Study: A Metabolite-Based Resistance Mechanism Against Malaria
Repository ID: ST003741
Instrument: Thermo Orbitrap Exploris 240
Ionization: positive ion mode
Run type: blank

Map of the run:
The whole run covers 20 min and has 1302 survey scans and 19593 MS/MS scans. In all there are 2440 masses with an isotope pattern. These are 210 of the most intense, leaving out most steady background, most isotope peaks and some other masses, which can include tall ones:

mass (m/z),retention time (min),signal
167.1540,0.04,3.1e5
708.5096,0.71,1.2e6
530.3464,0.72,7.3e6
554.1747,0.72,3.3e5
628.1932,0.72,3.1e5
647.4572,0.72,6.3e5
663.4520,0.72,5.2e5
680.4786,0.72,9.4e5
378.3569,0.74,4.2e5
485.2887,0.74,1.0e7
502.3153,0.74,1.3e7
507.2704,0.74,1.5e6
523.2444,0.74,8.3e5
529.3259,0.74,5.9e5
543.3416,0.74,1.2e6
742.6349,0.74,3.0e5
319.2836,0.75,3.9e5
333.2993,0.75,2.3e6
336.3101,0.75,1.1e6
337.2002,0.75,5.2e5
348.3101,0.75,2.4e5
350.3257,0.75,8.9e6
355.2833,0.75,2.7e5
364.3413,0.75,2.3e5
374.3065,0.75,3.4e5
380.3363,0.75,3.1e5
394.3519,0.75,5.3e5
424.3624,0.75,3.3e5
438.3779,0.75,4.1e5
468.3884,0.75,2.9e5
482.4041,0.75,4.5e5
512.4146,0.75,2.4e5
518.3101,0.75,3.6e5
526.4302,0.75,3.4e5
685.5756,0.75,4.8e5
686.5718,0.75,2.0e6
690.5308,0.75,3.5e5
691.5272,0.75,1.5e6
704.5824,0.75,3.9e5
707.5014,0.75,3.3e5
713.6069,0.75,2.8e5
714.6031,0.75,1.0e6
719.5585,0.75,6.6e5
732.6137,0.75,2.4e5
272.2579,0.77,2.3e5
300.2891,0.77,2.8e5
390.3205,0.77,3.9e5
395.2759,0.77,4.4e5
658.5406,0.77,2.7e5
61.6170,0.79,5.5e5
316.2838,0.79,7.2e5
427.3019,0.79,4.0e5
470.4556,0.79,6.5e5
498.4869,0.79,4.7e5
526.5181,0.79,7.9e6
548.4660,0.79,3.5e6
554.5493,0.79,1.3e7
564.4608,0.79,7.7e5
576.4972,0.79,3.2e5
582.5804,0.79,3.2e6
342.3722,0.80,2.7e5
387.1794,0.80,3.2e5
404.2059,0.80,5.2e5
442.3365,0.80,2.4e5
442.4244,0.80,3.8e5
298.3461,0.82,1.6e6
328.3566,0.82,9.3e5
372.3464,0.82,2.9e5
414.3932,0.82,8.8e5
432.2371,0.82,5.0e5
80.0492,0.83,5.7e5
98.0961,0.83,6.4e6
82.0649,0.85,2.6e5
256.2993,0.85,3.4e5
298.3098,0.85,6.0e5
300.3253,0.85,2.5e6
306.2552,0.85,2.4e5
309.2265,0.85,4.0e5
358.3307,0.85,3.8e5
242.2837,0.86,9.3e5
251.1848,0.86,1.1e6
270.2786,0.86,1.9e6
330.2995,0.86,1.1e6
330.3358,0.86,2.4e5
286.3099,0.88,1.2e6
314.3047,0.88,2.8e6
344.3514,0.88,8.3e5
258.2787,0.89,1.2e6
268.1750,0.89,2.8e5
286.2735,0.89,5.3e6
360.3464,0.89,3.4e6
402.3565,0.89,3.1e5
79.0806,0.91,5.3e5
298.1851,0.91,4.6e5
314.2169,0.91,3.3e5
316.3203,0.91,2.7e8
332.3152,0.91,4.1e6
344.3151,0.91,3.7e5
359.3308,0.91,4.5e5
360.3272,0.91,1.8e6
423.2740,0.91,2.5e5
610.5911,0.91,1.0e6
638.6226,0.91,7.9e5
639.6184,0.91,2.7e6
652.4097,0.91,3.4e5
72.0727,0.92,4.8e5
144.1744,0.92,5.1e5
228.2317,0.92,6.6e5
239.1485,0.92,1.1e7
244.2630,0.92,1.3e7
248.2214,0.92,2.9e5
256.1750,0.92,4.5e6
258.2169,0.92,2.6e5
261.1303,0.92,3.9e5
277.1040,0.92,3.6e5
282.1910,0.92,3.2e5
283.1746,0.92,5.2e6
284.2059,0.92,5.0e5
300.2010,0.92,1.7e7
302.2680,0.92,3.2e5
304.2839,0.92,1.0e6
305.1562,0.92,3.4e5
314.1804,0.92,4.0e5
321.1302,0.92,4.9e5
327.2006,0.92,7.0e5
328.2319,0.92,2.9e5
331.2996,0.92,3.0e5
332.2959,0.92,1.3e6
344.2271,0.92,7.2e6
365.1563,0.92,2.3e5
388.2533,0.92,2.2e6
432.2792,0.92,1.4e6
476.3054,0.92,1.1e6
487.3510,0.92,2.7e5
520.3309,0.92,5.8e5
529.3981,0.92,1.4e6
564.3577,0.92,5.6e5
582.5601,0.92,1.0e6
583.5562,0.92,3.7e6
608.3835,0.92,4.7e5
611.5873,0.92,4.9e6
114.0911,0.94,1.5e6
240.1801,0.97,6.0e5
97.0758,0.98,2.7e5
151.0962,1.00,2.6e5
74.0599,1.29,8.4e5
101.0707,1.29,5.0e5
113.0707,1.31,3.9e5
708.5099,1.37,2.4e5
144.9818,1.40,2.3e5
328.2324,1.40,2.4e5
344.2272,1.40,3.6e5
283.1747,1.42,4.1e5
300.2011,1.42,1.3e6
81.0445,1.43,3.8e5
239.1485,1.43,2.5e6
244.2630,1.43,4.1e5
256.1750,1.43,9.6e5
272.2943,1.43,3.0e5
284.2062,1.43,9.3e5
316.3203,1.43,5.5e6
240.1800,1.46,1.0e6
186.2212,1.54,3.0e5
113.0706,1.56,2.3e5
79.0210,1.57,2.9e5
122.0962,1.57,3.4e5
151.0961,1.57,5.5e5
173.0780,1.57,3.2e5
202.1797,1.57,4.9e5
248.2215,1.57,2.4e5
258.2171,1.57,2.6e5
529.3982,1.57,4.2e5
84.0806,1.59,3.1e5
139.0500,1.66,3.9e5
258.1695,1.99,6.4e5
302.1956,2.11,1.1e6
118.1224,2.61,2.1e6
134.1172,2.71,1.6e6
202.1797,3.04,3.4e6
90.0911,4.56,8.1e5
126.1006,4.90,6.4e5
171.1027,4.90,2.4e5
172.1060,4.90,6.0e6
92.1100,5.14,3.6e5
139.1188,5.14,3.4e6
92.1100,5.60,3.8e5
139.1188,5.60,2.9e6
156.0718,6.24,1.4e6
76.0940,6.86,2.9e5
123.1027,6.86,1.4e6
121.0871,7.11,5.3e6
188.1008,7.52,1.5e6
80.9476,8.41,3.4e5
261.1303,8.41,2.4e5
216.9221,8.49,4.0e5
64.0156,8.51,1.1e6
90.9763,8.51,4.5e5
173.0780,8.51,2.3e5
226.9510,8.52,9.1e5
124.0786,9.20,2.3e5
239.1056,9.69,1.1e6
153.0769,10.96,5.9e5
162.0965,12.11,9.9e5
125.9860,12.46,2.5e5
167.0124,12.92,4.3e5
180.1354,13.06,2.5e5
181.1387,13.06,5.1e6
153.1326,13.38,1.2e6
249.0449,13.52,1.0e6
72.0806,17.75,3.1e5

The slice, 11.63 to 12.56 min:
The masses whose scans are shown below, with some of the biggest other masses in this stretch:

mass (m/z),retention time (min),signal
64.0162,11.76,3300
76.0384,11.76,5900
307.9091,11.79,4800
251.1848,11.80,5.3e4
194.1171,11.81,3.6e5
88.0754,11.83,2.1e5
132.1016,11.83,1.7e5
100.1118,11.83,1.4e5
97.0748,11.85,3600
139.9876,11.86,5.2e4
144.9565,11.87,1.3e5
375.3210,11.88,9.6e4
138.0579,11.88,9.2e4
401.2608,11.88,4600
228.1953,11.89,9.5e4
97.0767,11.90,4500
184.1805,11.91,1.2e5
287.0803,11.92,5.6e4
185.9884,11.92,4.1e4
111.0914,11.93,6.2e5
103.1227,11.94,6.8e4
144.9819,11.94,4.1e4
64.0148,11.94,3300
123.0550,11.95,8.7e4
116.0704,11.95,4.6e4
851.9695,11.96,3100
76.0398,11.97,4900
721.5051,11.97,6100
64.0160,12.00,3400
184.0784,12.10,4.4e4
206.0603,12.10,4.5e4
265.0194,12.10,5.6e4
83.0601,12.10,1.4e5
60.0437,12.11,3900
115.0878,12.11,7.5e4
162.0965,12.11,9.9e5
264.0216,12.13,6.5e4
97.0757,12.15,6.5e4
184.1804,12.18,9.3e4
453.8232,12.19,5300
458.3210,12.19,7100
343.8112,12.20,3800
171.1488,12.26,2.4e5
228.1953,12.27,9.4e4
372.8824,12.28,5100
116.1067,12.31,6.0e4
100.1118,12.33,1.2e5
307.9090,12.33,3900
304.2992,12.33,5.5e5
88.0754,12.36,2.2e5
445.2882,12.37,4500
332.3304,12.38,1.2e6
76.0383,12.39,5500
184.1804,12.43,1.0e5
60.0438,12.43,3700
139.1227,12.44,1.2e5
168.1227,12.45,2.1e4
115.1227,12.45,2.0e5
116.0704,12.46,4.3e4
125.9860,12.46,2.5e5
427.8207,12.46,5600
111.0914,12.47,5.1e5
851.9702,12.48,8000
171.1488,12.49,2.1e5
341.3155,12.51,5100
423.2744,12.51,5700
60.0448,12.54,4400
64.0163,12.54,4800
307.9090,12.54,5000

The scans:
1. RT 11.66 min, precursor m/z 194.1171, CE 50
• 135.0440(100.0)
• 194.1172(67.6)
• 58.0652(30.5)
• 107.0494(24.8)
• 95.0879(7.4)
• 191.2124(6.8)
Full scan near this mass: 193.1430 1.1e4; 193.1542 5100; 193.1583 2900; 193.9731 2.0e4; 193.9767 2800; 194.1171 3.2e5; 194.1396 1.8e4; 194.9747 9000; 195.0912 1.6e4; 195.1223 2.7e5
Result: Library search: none. No confident formula. Neutral losses: C3H9N to 135.0440.

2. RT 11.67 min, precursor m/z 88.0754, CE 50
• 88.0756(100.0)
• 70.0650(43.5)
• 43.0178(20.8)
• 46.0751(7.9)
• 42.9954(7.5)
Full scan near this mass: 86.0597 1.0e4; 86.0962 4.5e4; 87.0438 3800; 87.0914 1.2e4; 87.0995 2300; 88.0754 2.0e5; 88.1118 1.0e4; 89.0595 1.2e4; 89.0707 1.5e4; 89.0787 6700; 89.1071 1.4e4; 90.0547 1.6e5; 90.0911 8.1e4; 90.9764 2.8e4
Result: C4H10NO+; most likely C4H9NO as [M+H]+. No structure assigned.
Candidates for C4H9NO [M+H]+, with the chance of each:
  2-(1-Aziridinyl)ethanol, OCCN1CC1: 0.20
  3-aminobut-3-en-2-ol, C=C(N)C(C)O: 0.03
  other: 0.77
Fragment ions:
  43.0178 C2H3O+
  70.0650 C4H8N+
  88.0756 precursor

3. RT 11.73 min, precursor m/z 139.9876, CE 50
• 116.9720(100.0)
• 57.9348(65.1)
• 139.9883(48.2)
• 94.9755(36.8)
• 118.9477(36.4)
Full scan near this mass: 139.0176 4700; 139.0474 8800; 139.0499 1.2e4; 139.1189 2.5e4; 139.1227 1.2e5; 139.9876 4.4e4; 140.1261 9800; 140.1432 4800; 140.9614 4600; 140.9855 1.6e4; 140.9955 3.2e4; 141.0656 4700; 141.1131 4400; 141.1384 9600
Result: Likely inorganic or metal-containing ion.

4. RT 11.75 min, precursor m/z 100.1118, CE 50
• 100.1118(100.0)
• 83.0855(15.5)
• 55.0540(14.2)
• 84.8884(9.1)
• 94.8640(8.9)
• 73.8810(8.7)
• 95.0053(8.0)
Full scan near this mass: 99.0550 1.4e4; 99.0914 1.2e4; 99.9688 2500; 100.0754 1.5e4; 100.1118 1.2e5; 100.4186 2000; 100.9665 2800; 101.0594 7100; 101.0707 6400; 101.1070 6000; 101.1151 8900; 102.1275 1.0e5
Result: Composition C6H14N+; not identified further.

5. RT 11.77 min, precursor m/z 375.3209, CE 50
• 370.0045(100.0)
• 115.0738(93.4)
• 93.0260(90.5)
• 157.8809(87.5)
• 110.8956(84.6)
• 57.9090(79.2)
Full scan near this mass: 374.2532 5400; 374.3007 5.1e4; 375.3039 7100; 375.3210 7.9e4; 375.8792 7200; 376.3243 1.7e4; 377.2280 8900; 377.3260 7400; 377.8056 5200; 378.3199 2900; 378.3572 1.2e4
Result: Ion formula probably C20H43N2O4+. This scan alone may not settle the call. Some main peaks are unassigned, so the spectrum may be mixed.

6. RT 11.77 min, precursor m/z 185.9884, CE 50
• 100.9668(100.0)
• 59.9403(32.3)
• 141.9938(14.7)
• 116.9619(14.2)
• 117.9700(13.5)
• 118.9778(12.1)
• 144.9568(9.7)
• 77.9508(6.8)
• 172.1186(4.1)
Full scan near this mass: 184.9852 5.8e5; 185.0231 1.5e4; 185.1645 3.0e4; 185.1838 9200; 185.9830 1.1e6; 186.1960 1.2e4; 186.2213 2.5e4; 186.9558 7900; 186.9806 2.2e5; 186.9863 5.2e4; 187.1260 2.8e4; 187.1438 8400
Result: Likely inorganic or metal-containing ion. The spectrum may be mixed.

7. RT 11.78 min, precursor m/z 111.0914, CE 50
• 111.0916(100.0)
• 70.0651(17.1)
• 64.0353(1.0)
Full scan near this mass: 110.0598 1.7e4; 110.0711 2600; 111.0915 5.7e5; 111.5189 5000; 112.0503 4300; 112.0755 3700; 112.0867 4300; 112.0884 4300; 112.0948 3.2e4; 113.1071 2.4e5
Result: Composition C6H11N2+; not identified further. This scan alone may not settle the call.
Fragment ions:
  70.0651 C4H8N+
  111.0916 precursor

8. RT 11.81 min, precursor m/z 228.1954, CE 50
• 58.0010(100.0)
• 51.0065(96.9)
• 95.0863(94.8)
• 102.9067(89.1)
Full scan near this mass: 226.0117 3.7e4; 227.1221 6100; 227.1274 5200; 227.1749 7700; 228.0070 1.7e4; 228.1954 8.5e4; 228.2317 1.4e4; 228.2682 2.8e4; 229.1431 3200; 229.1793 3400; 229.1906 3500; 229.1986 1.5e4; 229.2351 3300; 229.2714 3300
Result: Ion formula probably C13H26NO2+. Some main peaks are unassigned, so the spectrum may be mixed.

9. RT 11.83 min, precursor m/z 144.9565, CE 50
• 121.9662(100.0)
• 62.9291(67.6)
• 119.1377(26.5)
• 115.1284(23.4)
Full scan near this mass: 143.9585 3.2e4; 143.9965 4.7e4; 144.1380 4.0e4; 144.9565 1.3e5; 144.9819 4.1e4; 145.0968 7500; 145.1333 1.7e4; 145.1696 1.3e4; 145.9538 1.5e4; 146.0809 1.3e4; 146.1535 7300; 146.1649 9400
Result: Likely inorganic or metal-containing ion.

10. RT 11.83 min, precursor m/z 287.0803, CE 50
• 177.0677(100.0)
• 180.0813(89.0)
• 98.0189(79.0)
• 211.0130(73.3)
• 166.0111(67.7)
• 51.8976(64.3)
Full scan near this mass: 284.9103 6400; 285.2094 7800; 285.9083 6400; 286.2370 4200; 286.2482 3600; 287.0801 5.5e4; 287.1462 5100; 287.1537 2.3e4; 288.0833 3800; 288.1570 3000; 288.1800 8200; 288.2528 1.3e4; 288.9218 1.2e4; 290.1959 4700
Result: Ion formula probably C9H21O6P2+. This scan alone may not settle the call.

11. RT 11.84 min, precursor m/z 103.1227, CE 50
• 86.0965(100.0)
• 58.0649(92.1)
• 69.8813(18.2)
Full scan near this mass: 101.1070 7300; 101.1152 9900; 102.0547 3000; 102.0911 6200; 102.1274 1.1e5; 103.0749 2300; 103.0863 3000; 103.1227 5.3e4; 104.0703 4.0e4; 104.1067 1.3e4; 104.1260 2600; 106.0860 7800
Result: C5H15N2+; most likely C5H14N2 as [M+H]+. No structure assigned. Likely class: Organonitrogen compounds.
Candidates for C5H14N2 [M+H]+, with the chance of each:
  Dimethylaminopropylamine, CN(C)CCCN: 0.25
  2-methylbutane-1,1-diamine, CCC(C)C(N)N: 0.11
  N-Isopropylethylenediamine, CC(C)NCCN: 0.09
  other: 0.55
Fragment ions:
  58.0649 C3H8N+
  86.0965 C5H12N+

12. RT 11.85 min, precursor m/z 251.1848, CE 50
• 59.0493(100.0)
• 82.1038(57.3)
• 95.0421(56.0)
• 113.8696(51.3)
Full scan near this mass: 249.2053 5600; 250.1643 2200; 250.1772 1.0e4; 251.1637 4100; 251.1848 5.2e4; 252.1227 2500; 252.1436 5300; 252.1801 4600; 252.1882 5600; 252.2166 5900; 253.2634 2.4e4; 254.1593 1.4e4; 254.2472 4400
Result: Ion formula probably C12H27O5+. Some main peaks are unassigned, so the spectrum may be mixed.

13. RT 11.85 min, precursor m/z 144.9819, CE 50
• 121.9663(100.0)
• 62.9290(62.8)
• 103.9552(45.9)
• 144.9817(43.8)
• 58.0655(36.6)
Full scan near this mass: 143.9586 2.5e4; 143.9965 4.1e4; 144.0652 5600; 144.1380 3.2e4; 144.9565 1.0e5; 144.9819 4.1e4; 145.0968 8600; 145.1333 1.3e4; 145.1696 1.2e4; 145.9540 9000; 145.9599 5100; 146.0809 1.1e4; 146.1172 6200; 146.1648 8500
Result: Likely inorganic or metal-containing ion. The spectrum may be mixed.

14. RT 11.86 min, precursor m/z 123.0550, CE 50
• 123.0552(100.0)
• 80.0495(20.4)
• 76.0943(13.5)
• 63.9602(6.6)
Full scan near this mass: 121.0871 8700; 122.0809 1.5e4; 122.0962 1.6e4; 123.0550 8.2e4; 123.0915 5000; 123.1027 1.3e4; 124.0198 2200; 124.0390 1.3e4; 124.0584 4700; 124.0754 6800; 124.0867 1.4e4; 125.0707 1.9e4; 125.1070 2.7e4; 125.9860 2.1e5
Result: C6H7N2O+; most likely C6H6N2O as [M+H]+. No structure assigned.
Candidates for C6H6N2O [M+H]+, with the chance of each:
  Nicotinamide, NC(=O)c1cccnc1: 0.32
  4H-pyrrolo[1,2-e][1,2,5]oxadiazine, C1=NOc2cccn2C1: 0.16
  Isonicotinamide, NC(=O)c1ccncc1: 0.09
  other: 0.43
Fragment ions:
  80.0495 C5H6N+
  123.0552 precursor

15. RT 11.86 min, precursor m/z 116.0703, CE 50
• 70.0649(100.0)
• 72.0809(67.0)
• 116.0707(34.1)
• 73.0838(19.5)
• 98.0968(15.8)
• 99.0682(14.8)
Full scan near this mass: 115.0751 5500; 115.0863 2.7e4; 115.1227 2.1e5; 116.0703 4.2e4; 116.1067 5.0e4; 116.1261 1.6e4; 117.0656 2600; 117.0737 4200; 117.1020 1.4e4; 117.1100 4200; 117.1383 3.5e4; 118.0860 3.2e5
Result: C5H10NO2+; most likely C5H9NO2 as [M+H]+. No structure assigned. The spectrum may be mixed.
Fragment ions:
  70.0649 C4H8N+
  72.0809 C4H10N+
  116.0707 precursor

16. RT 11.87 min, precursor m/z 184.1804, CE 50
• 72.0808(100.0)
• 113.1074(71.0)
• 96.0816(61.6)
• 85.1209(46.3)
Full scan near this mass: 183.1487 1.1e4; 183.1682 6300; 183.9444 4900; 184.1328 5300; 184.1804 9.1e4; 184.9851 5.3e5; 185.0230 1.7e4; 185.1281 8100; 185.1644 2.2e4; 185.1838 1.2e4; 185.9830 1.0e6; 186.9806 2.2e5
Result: C10H22N3+; most likely C10H21N3 as [M+H]+. No structure assigned.
Fragment ions:
  72.0808 C4H10N+
  96.0816 C6H10N+
  113.1074 C6H13N2+

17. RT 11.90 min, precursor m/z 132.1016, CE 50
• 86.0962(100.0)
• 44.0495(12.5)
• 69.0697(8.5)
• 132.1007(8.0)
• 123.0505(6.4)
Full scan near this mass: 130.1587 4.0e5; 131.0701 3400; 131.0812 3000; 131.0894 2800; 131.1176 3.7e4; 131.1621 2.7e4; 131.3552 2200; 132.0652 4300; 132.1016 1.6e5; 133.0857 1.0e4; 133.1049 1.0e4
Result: [M+H]+ of C6H13NO2; probably Leucine, CC(C)CC(N)C(=O)O or a near isomer. Likely class: Carboxylic acids and derivatives.
Fragment ions:
  44.0495 C2H6N+
  69.0697 C5H9+
  86.0962 C5H12N+
  132.1007 precursor

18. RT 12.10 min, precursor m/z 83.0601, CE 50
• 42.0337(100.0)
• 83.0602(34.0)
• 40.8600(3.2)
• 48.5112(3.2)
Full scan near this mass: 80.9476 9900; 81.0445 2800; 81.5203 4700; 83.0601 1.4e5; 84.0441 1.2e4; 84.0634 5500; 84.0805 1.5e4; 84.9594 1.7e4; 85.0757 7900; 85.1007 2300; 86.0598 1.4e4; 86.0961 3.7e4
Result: Composition C4H7N2+; not identified further. This scan alone may not settle the call.
Fragment ions:
  42.0337 C2H4N+
  83.0602 precursor

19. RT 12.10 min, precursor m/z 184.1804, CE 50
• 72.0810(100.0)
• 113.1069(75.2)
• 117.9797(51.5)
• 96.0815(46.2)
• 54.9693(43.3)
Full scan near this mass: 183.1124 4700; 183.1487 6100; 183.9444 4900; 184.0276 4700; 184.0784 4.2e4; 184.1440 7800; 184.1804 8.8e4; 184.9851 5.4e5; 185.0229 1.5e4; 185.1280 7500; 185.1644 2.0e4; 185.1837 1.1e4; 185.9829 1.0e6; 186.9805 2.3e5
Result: C10H22N3+; most likely C10H21N3 as [M+H]+. No structure assigned.
Fragment ions:
  72.0810 C4H10N+
  96.0815 C6H10N+
  113.1069 C6H13N2+

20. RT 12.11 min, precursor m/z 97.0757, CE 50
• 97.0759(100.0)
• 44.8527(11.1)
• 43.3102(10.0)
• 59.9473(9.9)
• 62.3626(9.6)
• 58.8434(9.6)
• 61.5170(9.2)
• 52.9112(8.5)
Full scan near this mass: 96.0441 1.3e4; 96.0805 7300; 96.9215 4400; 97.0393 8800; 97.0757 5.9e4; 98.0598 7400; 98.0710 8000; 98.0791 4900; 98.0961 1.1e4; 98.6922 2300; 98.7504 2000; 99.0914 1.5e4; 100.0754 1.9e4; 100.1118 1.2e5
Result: Composition C5H9N2+; not identified further. This scan alone may not settle the call.

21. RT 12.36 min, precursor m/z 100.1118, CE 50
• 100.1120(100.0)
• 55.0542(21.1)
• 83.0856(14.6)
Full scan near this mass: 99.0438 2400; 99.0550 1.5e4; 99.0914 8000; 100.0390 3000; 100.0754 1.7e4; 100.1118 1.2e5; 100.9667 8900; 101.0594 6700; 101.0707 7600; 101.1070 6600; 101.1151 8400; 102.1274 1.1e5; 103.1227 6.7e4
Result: Composition C6H14N+; not identified further.
Fragment ions:
  55.0542 C4H7+
  83.0856 C6H11+
  100.1120 precursor

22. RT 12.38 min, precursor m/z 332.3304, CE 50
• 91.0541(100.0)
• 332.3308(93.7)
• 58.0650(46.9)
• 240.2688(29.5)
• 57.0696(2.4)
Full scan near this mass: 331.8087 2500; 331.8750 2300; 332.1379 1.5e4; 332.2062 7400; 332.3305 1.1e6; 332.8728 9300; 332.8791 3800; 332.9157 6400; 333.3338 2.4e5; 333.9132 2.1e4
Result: Composition C23H42N+; not identified further. Likely class: Benzene and substituted derivatives.
Fragment ions:
  58.0650 C3H8N+
  91.0541 C7H7+
  240.2688 C16H34N+
  332.3308 precursor

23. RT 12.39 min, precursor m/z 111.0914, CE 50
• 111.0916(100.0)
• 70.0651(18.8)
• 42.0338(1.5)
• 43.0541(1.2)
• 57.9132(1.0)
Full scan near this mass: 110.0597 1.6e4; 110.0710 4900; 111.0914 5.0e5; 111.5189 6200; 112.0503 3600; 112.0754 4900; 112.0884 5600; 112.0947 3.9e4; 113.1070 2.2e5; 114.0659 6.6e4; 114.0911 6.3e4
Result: Composition C6H11N2+; not identified further.
Fragment ions:
  42.0338 C2H4N+
  43.0541 C3H7+
  70.0651 C4H8N+
  111.0916 precursor

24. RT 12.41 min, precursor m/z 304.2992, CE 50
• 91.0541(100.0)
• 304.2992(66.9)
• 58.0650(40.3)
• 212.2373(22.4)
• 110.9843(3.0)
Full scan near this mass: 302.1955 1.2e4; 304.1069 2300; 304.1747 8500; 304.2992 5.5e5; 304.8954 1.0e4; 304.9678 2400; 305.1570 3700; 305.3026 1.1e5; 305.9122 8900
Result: Benzododecinium, CCCCCCCCCCCC[N+](C)(C)Cc1ccccc1 or a close isomer (C21H38N, [M]+). Likely class: Benzene and substituted derivatives.
Fragment ions:
  58.0650 C3H8N+
  91.0541 C7H7+
  212.2373 C14H30N+
  304.2992 precursor

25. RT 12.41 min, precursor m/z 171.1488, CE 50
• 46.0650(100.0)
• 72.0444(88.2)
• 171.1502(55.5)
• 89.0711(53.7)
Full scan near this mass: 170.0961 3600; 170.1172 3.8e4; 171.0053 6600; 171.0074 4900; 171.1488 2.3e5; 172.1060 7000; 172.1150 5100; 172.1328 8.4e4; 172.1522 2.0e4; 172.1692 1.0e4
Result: 3-Cyclohexyl-1,1-dimethylurea, CN(C)C(=O)NC1CCCCC1; C9H18N2O, [M+H]+. No standard was run. Likely class: Organic carbonic acids and derivatives.
Candidates for C9H18N2O [M+H]+, with the chance of each:
  3-Cyclohexyl-1,1-dimethylurea, CN(C)C(=O)NC1CCCCC1: 0.90
  other: 0.10
Fragment ions:
  46.0650 C2H8N+
  72.0444 C3H6NO+
  89.0711 C3H9N2O+
  171.1502 precursor

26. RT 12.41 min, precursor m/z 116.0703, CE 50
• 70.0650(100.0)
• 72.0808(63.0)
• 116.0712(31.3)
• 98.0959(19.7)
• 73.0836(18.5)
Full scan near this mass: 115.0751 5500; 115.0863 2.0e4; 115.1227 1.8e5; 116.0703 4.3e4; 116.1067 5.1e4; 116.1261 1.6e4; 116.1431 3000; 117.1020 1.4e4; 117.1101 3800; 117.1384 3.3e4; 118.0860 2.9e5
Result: Proline, O=C(O)C1CCCN1; C5H9NO2, [M+H]+. No standard was run. Likely class: Carboxylic acids and derivatives.
Candidates for C5H9NO2 [M+H]+, with the chance of each:
  Proline, O=C(O)C1CCCN1: 0.93
  other: 0.07
Fragment ions:
  70.0650 C4H8N+ pyrrolinium (proline/pyrrolidine immonium)
  72.0808 C4H10N+
  116.0712 precursor

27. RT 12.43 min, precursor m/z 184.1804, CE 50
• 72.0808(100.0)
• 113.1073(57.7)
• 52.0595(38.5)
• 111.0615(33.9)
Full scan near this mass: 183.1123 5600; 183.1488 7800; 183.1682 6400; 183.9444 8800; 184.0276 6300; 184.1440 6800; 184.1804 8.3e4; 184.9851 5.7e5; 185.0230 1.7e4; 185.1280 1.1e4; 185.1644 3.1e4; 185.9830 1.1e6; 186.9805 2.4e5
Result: Composition C10H22N3+; not identified further.
Fragment ions:
  72.0808 C4H10N+
  113.1073 C6H13N2+

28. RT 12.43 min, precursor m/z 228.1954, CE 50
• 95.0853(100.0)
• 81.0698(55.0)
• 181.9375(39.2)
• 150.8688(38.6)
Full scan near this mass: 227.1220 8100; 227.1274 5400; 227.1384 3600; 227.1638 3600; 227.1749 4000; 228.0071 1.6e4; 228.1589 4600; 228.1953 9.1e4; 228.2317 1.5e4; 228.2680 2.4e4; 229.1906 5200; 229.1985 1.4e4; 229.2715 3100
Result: Composition C13H26NO2+; not identified further.
Fragment ions:
  81.0698 C6H9+
  95.0853 C7H11+

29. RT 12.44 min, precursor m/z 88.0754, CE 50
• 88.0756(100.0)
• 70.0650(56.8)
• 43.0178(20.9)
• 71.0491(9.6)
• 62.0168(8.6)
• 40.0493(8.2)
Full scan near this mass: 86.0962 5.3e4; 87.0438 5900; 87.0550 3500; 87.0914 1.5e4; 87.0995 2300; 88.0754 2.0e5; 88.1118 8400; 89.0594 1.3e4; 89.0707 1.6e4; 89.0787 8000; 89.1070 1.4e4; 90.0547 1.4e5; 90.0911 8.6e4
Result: C4H10NO+; most likely C4H9NO as [M+H]+. No structure assigned.
Candidates for C4H9NO [M+H]+, with the chance of each:
  3-aminobutan-2-one, CC(=O)C(C)N: 0.23
  4-iminobutan-2-ol, CC(O)CC=N: 0.03
  other: 0.74
Fragment ions:
  43.0178 C2H3O+
  70.0650 C4H8N+
  71.0491 C4H7O+
  88.0756 precursor

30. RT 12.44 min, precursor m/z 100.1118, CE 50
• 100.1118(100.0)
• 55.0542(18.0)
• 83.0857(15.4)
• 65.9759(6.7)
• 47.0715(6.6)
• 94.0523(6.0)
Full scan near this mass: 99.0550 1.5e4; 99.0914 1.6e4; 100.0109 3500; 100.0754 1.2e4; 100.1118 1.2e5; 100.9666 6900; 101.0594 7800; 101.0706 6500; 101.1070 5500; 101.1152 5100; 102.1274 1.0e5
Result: Composition C6H14N+; not identified further.
Fragment ions:
  55.0542 C4H7+
  83.0857 C6H11+
  100.1118 precursor

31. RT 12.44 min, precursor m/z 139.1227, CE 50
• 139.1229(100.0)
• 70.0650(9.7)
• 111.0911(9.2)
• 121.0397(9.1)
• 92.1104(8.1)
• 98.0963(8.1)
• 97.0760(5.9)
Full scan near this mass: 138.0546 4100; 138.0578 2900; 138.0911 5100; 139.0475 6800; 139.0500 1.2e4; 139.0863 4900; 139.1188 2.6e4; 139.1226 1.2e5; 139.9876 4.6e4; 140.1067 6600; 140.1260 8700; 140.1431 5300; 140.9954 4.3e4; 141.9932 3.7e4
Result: Composition C8H15N2+; not identified further.
Fragment ions:
  70.0650 C4H8N+
  97.0760 C5H9N2+
  98.0963 C6H12N+
  111.0911 C6H11N2+
  139.1229 precursor

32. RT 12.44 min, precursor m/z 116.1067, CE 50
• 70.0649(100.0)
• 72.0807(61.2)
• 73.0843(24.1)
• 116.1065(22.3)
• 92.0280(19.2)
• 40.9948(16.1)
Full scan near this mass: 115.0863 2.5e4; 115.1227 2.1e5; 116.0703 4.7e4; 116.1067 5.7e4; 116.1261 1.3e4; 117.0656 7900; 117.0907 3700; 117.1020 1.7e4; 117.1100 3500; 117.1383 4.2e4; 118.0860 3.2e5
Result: Composition C6H14NO+; not identified further.
Fragment ions:
  70.0649 C4H8N+
  72.0807 C4H10N+
  116.1065 precursor

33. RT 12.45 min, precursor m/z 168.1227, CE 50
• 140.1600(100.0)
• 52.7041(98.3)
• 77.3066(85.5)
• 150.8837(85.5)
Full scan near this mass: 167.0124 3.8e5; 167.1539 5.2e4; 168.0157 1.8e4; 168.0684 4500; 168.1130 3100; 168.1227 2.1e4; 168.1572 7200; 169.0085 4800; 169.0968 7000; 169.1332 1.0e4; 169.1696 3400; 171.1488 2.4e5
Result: Composition C6H18NO4+; not identified further. Another ion of the same compound would help confirm this. Some main peaks are unassigned, so the spectrum may be mixed. The spectrum may be mixed.

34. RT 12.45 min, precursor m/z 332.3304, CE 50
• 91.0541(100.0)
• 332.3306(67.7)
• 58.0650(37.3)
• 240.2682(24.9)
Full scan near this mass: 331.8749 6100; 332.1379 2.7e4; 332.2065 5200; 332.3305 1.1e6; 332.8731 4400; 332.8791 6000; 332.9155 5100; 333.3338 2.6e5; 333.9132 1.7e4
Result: Composition C23H42N+; not identified further. Likely class: Benzene and substituted derivatives.
Fragment ions:
  58.0650 C3H8N+
  91.0541 C7H7+
  240.2682 C16H34N+
  332.3306 precursor

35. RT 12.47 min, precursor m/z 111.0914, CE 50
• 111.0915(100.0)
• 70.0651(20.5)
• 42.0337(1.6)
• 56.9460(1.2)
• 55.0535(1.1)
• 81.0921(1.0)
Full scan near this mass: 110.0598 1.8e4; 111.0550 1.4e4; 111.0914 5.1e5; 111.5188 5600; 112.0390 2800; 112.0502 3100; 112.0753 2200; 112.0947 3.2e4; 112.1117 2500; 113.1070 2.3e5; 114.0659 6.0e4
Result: Composition C6H11N2+; not identified further.
Fragment ions:
  42.0337 C2H4N+
  55.0535 C4H7+
  70.0651 C4H8N+
  111.0915 precursor

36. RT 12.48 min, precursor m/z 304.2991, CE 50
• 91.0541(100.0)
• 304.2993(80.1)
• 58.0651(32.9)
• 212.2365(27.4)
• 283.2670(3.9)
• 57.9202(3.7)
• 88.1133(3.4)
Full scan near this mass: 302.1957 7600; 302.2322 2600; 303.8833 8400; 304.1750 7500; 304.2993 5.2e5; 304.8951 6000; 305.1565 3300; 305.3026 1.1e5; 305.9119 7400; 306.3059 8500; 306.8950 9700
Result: Composition C21H38N+; not identified further. Likely class: Benzene and substituted derivatives.
Fragment ions:
  58.0651 C3H8N+
  91.0541 C7H7+
  212.2365 C14H30N+
  304.2993 precursor

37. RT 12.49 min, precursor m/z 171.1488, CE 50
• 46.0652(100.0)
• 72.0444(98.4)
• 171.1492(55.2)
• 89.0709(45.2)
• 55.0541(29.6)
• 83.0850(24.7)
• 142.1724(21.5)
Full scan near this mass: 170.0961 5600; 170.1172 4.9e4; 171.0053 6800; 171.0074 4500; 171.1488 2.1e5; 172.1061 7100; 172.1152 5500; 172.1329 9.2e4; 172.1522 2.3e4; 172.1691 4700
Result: 3-Cyclohexyl-1,1-dimethylurea, CN(C)C(=O)NC1CCCCC1; C9H18N2O, [M+H]+. No standard was run. Likely class: Organic carbonic acids and derivatives.
Candidates for C9H18N2O [M+H]+, with the chance of each:
  3-Cyclohexyl-1,1-dimethylurea, CN(C)C(=O)NC1CCCCC1: 0.92
  other: 0.08
Fragment ions:
  46.0652 C2H8N+
  55.0541 C4H7+
  72.0444 C3H6NO+
  83.0850 C6H11+
  89.0709 C3H9N2O+
  171.1492 precursor

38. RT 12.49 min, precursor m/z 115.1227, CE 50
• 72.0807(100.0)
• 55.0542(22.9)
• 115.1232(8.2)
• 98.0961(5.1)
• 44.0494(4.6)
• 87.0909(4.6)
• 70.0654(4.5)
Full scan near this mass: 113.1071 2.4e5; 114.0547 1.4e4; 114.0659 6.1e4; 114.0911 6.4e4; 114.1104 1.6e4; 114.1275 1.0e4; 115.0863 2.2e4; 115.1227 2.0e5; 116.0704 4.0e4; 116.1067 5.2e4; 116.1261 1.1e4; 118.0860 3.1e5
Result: C6H15N2+; most likely C6H14N2 as [M+H]+. No structure assigned.
Candidates for C6H14N2 [M+H]+, with the chance of each:
  2,4,5-trimethylimidazolidine, CC1NC(C)C(C)N1: 0.05
  2-methyl-1,3-diazepane, CC1NCCCCN1: 0.04
  N'-ethenylbutane-1,4-diamine, C=CNCCCCN: 0.04
  2-(aziridin-1-yl)-2-methylpropan-1-amine, CC(C)(CN)N1CC1: 0.03
  other: 0.84
Fragment ions:
  44.0494 C2H6N+
  55.0542 C4H7+
  70.0654 C4H8N+
  72.0807 C4H10N+
  87.0909 C4H11N2+
  98.0961 C6H12N+
  115.1232 precursor

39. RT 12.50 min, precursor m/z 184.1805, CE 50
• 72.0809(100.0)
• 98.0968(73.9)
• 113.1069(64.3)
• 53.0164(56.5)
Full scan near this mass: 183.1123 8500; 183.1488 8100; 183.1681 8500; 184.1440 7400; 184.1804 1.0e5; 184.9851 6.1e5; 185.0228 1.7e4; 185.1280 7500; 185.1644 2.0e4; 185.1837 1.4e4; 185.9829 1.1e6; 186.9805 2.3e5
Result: Composition C10H22N3+; not identified further.
Fragment ions:
  72.0809 C4H10N+
  98.0968 C6H12N+
  113.1069 C6H13N2+

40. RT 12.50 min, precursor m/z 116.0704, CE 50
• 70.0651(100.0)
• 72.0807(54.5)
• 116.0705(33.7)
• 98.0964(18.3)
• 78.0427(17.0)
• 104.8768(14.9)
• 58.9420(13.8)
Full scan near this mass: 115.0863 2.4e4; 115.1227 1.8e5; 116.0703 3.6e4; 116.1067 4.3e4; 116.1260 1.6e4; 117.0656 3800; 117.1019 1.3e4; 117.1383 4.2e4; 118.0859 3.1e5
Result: Proline, O=C(O)C1CCCN1; C5H9NO2, [M+H]+. No standard was run. Likely class: Carboxylic acids and derivatives.
Candidates for C5H9NO2 [M+H]+, with the chance of each:
  Proline, O=C(O)C1CCCN1: 0.92
  other: 0.08
Fragment ions:
  70.0651 C4H8N+ pyrrolinium (proline/pyrrolidine immonium)
  72.0807 C4H10N+
  116.0705 precursor

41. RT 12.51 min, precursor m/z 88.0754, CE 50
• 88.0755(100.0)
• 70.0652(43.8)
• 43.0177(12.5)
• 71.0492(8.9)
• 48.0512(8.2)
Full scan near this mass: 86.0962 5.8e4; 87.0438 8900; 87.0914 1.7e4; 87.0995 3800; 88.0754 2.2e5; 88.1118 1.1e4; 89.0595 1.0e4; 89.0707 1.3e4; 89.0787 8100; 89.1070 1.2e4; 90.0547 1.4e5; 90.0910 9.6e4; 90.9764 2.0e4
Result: C4H10NO+; most likely C4H9NO as [M+H]+. No structure assigned.
Candidates for C4H9NO [M+H]+, with the chance of each:
  3-aminobutan-2-one, CC(=O)C(C)N: 0.23
  4-iminobutan-2-ol, CC(O)CC=N: 0.03
  other: 0.74
Fragment ions:
  43.0177 C2H3O+
  70.0652 C4H8N+
  71.0492 C4H7O+
  88.0755 precursor

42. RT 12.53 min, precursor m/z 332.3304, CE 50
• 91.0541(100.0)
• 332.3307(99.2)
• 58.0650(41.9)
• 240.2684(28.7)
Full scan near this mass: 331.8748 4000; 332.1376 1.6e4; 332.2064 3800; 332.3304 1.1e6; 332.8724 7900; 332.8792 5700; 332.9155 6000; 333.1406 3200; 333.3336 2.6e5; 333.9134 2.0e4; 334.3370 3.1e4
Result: Benzyl-dimethyl-tetradecylammonium, CCCCCCCCCCCCCC[N+](C)(C)Cc1ccccc1 or a close isomer (C23H42N, [M]+). Likely class: Benzene and substituted derivatives.
Fragment ions:
  58.0650 C3H8N+
  91.0541 C7H7+
  240.2684 C16H34N+
  332.3307 precursor

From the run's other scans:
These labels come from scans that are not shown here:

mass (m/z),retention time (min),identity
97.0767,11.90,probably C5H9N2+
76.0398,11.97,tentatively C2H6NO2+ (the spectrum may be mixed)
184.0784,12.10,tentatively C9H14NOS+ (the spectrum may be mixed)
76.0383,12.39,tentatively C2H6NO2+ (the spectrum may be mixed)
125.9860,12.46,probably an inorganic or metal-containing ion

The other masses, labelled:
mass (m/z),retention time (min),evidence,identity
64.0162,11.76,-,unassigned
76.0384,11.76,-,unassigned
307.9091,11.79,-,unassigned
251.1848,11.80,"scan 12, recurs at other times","tentatively C12H27O5+ (the spectrum may be mixed) (perhaps background, or a peak's tail)"
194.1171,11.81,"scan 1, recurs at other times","unassigned (perhaps background, or a peak's tail)"
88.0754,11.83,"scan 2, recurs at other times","probably C4H9NO [M+H]+ (perhaps background, or a peak's tail)"
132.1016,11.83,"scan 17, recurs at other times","likely Leucine or an isomer, C6H13NO2 [M+H]+ (perhaps background, or a peak's tail)"
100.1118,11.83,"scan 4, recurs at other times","probably C6H14N+ (perhaps background, or a peak's tail)"
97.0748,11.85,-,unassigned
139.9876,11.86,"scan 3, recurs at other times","probably an inorganic or metal-containing ion (perhaps background, or a peak's tail)"
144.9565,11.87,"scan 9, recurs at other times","probably an inorganic or metal-containing ion (perhaps background, or a peak's tail)"
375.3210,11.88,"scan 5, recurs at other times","tentatively C20H43N2O4+ (the spectrum may be mixed) (perhaps background, or a peak's tail)"
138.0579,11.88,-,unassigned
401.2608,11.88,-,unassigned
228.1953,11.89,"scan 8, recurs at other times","tentatively C13H26NO2+ (the spectrum may be mixed) (perhaps background, or a peak's tail)"
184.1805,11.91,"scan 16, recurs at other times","probably C10H21N3 [M+H]+ (perhaps background, or a peak's tail)"
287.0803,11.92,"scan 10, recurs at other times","tentatively C9H21O6P2+ (perhaps background, or a peak's tail)"
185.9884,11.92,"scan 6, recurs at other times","probably an inorganic or metal-containing ion (perhaps background, or a peak's tail)"
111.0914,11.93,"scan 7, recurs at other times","probably C6H11N2+ (perhaps background, or a peak's tail)"
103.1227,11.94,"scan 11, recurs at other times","probably C5H14N2 [M+H]+ (perhaps background, or a peak's tail)"
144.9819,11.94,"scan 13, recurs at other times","probably an inorganic or metal-containing ion (perhaps background, or a peak's tail)"
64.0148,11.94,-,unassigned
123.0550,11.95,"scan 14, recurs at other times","probably C6H6N2O [M+H]+ (perhaps background, or a peak's tail)"
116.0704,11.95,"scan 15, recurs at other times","probably C5H9NO2 [M+H]+ (the spectrum may be mixed) (perhaps background, or a peak's tail)"
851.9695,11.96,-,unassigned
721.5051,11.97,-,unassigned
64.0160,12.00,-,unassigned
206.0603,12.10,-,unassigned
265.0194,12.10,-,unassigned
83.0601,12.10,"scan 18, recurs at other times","probably C4H7N2+ (perhaps background, or a peak's tail)"
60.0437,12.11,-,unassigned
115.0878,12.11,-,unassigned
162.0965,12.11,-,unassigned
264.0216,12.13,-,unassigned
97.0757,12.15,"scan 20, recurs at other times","probably C5H9N2+ (perhaps background, or a peak's tail)"
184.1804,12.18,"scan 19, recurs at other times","probably C10H21N3 [M+H]+ (perhaps background, or a peak's tail)"
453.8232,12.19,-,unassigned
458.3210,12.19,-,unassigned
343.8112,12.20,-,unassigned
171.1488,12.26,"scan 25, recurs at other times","3-Cyclohexyl-1,1-dimethylurea, C9H18N2O [M+H]+ (perhaps background, or a peak's tail)"
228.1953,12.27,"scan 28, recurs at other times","C13H26NO2+ (perhaps background, or a peak's tail)"
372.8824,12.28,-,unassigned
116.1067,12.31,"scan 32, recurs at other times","C6H14NO+ (perhaps background, or a peak's tail)"
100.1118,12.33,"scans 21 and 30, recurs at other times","C6H14N+ (perhaps background, or a peak's tail)"
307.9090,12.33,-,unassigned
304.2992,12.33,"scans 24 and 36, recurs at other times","Benzododecinium or an isomer, C21H38N [M]+, usually a lab contaminant (perhaps background, or a peak's tail)"
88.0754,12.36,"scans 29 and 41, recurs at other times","probably C4H9NO [M+H]+ (perhaps background, or a peak's tail)"
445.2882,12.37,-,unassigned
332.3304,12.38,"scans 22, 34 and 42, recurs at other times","Benzyl-dimethyl-tetradecylammonium or an isomer, C23H42N [M]+, usually a lab contaminant (perhaps background, or a peak's tail)"
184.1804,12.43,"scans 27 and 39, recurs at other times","C10H22N3+ (perhaps background, or a peak's tail)"
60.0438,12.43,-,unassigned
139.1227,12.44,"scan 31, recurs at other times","C8H15N2+ (perhaps background, or a peak's tail)"
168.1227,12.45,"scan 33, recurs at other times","probably C6H18NO4+ (the spectrum may be mixed) (perhaps background, or a peak's tail)"
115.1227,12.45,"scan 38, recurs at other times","probably C6H14N2 [M+H]+ (perhaps background, or a peak's tail)"
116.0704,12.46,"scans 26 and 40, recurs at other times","Proline, C5H9NO2 [M+H]+ (perhaps background, or a peak's tail)"
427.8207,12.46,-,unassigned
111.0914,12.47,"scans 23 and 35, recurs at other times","C6H11N2+ (perhaps background, or a peak's tail)"
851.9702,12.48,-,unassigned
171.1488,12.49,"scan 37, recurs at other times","3-Cyclohexyl-1,1-dimethylurea, C9H18N2O [M+H]+ (perhaps background, or a peak's tail)"
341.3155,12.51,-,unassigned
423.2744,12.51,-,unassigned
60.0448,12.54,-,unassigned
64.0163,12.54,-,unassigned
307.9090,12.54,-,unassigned